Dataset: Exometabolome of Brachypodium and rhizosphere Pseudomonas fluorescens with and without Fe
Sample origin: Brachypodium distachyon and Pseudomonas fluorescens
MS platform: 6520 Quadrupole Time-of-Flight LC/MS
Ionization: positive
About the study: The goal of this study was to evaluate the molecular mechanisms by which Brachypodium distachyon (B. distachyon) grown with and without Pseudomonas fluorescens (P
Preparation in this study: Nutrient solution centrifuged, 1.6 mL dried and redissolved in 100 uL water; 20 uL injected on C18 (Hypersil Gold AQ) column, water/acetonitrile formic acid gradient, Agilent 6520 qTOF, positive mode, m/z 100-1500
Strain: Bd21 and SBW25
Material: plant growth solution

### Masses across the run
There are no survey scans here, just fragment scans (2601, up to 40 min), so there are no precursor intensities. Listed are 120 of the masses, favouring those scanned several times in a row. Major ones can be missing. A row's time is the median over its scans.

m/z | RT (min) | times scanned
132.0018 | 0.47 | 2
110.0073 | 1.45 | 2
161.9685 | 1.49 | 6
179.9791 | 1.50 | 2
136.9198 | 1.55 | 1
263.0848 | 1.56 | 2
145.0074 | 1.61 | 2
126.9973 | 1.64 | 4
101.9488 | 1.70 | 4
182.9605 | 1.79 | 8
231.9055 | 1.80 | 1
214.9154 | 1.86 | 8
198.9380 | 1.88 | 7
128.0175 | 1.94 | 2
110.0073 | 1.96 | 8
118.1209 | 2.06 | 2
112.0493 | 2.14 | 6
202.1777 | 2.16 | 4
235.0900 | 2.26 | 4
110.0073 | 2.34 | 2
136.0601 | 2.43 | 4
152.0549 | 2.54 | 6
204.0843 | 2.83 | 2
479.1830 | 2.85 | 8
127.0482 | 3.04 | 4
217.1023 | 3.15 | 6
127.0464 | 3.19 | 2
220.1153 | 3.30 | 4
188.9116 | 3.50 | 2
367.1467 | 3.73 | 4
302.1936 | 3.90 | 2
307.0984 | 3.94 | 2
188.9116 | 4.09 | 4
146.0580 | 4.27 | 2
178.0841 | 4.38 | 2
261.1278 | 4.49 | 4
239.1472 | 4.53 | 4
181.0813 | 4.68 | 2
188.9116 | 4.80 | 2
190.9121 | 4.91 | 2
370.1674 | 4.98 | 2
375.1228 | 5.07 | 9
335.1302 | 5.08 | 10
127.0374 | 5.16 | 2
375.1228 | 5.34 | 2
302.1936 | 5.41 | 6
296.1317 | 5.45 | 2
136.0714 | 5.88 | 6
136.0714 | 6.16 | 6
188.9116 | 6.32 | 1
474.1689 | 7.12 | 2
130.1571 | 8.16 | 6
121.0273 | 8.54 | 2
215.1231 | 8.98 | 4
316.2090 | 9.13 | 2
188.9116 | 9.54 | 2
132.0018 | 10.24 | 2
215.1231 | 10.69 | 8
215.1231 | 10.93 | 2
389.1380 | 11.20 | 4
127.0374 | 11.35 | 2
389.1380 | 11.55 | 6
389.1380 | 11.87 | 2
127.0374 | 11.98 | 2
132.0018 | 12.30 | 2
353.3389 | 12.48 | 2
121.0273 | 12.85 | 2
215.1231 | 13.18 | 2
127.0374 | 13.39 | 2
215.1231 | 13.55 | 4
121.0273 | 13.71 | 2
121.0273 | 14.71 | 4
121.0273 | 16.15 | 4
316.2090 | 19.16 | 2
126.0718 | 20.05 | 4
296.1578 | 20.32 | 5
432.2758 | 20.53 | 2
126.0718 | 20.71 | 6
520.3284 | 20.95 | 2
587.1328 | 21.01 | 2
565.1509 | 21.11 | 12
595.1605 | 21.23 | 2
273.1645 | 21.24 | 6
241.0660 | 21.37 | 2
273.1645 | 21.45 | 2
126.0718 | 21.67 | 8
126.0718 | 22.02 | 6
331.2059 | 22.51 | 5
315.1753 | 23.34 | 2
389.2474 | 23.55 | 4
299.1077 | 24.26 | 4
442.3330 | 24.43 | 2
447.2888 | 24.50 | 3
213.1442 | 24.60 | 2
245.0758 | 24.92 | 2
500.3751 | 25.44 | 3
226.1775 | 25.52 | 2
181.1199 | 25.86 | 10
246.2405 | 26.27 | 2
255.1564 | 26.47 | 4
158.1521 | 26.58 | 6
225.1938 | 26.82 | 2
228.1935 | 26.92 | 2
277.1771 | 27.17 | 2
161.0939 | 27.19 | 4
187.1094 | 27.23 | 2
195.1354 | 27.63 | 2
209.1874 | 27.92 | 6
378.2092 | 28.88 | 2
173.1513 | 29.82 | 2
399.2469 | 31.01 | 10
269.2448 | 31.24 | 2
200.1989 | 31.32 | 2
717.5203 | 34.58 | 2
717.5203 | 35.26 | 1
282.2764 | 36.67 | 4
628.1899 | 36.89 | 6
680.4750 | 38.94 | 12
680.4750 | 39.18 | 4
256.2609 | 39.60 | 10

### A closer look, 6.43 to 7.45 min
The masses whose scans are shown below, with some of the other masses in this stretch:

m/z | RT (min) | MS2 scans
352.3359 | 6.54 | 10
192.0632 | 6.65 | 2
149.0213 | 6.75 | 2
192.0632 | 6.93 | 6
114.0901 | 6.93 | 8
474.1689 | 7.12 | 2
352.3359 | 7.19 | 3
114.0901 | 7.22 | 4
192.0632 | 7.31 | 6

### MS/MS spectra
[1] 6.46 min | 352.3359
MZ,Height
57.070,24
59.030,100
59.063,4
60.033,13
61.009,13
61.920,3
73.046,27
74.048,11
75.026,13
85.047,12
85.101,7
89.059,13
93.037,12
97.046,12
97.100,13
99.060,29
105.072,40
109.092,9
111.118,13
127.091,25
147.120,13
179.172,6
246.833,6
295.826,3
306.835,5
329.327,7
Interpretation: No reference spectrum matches. Formula: undetermined. Low-mass fragments fit 97.100 C7H13+, 89.059 C4H9O2+, 85.101 C6H13+, 57.070 C4H9+.

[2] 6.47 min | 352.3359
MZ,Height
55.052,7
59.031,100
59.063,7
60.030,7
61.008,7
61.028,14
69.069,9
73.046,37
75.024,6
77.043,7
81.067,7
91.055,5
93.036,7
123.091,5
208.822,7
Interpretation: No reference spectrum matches. Formula: undetermined. Low-mass fragments fit 69.069 C5H9+, 61.028 C2H5O2+.

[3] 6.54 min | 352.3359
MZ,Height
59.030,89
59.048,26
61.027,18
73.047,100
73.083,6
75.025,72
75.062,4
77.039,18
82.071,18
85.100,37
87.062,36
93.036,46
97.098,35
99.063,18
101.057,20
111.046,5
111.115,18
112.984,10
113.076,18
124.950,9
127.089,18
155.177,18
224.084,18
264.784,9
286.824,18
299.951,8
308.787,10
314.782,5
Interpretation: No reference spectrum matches. Formula: undetermined. Low-mass fragments fit 111.115 C8H15+, 85.100 C6H13+, 77.039 C6H5+, 61.027 C2H5O2+, 59.048 C3H7O+.

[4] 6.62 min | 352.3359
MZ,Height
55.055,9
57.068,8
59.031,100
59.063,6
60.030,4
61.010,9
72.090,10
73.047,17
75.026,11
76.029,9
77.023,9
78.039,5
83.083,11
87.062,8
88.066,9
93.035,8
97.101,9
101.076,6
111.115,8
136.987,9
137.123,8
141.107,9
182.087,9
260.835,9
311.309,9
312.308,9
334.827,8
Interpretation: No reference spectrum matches. Formula: undetermined. Low-mass fragments fit 111.115 C8H15+, 97.101 C7H13+, 77.023 C2H5O3+, 57.068 C4H9+.

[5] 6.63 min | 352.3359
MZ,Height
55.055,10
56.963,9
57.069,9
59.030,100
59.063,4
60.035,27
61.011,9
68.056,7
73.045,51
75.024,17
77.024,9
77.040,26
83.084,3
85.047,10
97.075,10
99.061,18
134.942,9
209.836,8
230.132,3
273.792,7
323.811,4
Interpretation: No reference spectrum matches. Formula: undetermined. Low-mass fragments fit 97.075 C5H9N2+, 77.024 C2H5O3+, 57.069 C4H9+, 55.055 C4H7+.

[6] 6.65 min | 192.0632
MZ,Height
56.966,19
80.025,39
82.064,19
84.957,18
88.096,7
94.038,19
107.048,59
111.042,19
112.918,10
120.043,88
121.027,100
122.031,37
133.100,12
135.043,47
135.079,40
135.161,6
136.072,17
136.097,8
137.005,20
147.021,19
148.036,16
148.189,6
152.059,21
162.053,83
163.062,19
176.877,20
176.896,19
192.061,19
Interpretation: Likely formula C10H9NO3 ([M+H]+, ion C10H10NO3+). A better scan would help confirm this. Confidence 0.72.
Fragment ions: m/z 80.025 C5H4O+•; m/z 107.048 C7H7O+ (C3H3NO2 lost); m/z 111.042 C6H7O2+ (C4H3NO lost); m/z 120.043 C7H6NO+ (C3H4O2 lost); m/z 121.027 C7H5O2+ (C3H5NO lost); m/z 135.043 C8H7O2+ (C2H3NO lost); m/z 162.053 C9H8NO2+ (CH2O lost); m/z 163.062 C9H9NO2+•

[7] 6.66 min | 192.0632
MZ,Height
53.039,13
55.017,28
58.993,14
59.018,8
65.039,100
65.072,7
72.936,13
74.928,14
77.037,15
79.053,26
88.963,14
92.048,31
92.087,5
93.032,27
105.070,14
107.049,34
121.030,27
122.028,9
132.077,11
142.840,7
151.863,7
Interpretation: Likely formula C10H9NO3 ([M+H]+, ion C10H10NO3+). A better scan would help confirm this. Confidence 0.74.
Fragment ions: m/z 53.039 C4H5+; m/z 55.017 C3H3O+; m/z 65.039 C5H5+; m/z 77.037 C6H5+; m/z 79.053 C6H7+; m/z 92.048 C6H6N+; m/z 93.032 C6H5O+ (C4H5NO2 lost); m/z 105.070 C8H9+ (C2HNO3 lost); m/z 107.049 C7H7O+ (C3H3NO2 lost)

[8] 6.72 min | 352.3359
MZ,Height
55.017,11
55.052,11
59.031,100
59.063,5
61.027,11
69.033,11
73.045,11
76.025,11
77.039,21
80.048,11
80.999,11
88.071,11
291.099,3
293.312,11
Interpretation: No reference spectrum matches. Formula: undetermined. Low-mass fragments fit 80.048 C5H6N+, 61.027 C2H5O2+, 55.017 C3H3O+.

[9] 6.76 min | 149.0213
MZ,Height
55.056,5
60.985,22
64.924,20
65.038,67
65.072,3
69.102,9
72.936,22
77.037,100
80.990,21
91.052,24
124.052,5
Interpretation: Tentative composition C8H5O3+. A better scan would help confirm this. Confidence 0.82.
Fragment ions: m/z 65.038 C5H5+ (C3O3 lost); m/z 77.037 C6H5+ (C2O3 lost)

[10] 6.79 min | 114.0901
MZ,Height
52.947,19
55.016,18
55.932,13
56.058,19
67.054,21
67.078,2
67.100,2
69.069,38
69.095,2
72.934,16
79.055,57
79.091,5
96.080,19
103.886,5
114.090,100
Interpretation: Likely formula C6H11NO ([M+H]+, ion C6H12NO+).

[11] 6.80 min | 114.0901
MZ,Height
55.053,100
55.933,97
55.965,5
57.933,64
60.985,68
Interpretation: The ion is C6H12NO+. A better scan would help confirm this. Much of the strong signal is not assigned to this ion.

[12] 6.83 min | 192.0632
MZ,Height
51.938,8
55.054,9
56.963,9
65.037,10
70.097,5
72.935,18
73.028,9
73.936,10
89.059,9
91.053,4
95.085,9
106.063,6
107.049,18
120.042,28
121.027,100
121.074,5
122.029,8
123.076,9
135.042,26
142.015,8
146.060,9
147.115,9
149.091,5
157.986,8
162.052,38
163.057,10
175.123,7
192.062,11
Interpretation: Tentative composition C10H10NO3+. Confidence 0.59.
Fragment ions: m/z 55.054 C4H7+; m/z 65.037 C5H5+; m/z 73.028 C3H5O2+; m/z 91.053 C7H7+; m/z 106.063 C7H8N+ (C3H2O3 lost); m/z 107.049 C7H7O+ (C3H3NO2 lost); m/z 121.027 C7H5O2+ (C3H5NO lost); m/z 135.042 C8H7O2+ (C2H3NO lost); m/z 192.062 precursor

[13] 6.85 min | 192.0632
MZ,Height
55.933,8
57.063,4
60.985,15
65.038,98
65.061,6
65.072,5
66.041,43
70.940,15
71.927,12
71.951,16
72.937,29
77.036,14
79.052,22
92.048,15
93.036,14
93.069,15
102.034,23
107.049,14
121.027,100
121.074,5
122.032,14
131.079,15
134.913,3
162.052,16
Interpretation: Likely formula C10H9NO3 ([M+H]+, ion C10H10NO3+). A better scan would help confirm this. Confidence 0.76.
Fragment ions: m/z 65.038 C5H5+; m/z 92.048 C6H6N+; m/z 93.069 C7H9+ (C3HNO3 lost); m/z 102.034 C7H4N+ (C3H6O3 lost); m/z 107.049 C7H7O+ (C3H3NO2 lost); m/z 121.027 C7H5O2+ (C3H5NO lost)

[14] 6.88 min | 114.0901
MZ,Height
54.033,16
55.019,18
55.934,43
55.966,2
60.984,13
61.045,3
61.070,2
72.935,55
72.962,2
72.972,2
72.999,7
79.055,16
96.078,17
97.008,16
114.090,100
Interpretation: The ion is C6H12NO+. A better scan would help confirm this.

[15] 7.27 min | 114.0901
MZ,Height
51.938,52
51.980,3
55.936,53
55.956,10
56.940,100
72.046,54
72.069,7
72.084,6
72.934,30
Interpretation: The ion is C6H12NO+. A better scan would help confirm this. Much of the strong signal is not assigned to this ion.

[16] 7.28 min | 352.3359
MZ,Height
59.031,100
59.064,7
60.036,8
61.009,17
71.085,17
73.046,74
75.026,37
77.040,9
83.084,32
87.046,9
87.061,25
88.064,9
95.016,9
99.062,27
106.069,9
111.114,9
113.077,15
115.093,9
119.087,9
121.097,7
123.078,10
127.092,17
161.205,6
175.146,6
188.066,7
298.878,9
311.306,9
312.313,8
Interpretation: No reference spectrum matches. Formula: undetermined. Low-mass fragments fit 83.084 C6H11+, 71.085 C5H11+.

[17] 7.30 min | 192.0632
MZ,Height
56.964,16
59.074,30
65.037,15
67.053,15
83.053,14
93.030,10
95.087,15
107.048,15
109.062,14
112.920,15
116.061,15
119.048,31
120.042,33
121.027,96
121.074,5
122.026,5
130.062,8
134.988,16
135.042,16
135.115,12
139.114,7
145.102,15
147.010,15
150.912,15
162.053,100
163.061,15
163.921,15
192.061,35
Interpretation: Likely formula C10H9NO3 ([M+H]+, ion C10H10NO3+). A better scan would help confirm this. Confidence 0.75.
Fragment ions: m/z 67.053 C5H7+; m/z 107.048 C7H7O+ (C3H3NO2 lost); m/z 116.061 C9H8+•; m/z 119.048 C8H7O+ (C2H3NO2 lost); m/z 121.027 C7H5O2+ (C3H5NO lost); m/z 135.042 C8H7O2+ (C2H3NO lost); m/z 162.053 C9H8NO2+ (CH2O lost); m/z 163.061 C9H9NO2+•

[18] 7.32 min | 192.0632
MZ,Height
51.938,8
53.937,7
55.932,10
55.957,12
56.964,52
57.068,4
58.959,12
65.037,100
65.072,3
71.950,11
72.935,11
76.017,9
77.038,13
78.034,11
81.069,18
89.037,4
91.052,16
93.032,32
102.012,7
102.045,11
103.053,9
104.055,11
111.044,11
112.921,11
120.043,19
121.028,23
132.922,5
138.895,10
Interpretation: Tentative composition C10H10NO3+. A better scan would help confirm this.

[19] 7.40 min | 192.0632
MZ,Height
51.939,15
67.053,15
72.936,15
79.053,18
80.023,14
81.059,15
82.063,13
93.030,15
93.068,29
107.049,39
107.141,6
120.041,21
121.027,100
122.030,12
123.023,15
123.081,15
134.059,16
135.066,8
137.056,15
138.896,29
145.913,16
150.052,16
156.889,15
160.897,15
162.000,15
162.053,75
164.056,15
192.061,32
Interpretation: Tentative composition C10H10NO3+. A better scan would help confirm this.

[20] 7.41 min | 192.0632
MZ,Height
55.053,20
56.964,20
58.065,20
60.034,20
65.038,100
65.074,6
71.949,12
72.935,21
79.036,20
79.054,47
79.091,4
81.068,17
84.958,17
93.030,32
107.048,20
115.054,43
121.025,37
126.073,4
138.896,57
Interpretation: Tentative composition C10H10NO3+. A better scan would help confirm this. Much of the strong signal is not assigned to this ion.

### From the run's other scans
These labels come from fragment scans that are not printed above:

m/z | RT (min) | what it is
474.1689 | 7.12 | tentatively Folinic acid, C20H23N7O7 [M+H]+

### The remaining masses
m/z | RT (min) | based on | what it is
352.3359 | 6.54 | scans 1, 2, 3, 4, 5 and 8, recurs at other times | unknown (perhaps background, or a peak's tail)
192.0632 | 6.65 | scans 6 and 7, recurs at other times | probably C10H9NO3 [M+H]+ (perhaps background, or a peak's tail)
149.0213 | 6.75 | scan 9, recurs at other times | tentatively C8H5O3+ (perhaps background, or a peak's tail)
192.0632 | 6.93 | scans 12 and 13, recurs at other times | probably C10H9NO3 [M+H]+ (perhaps background, or a peak's tail)
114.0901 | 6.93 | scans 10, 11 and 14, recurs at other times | probably C6H11NO [M+H]+ (perhaps background, or a peak's tail)
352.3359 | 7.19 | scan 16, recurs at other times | unknown (perhaps background, or a peak's tail)
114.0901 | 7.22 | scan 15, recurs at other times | probably C6H12NO+ (the spectrum may be mixed) (perhaps background, or a peak's tail)
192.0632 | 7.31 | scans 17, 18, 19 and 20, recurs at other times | probably C10H9NO3 [M+H]+ (perhaps background, or a peak's tail)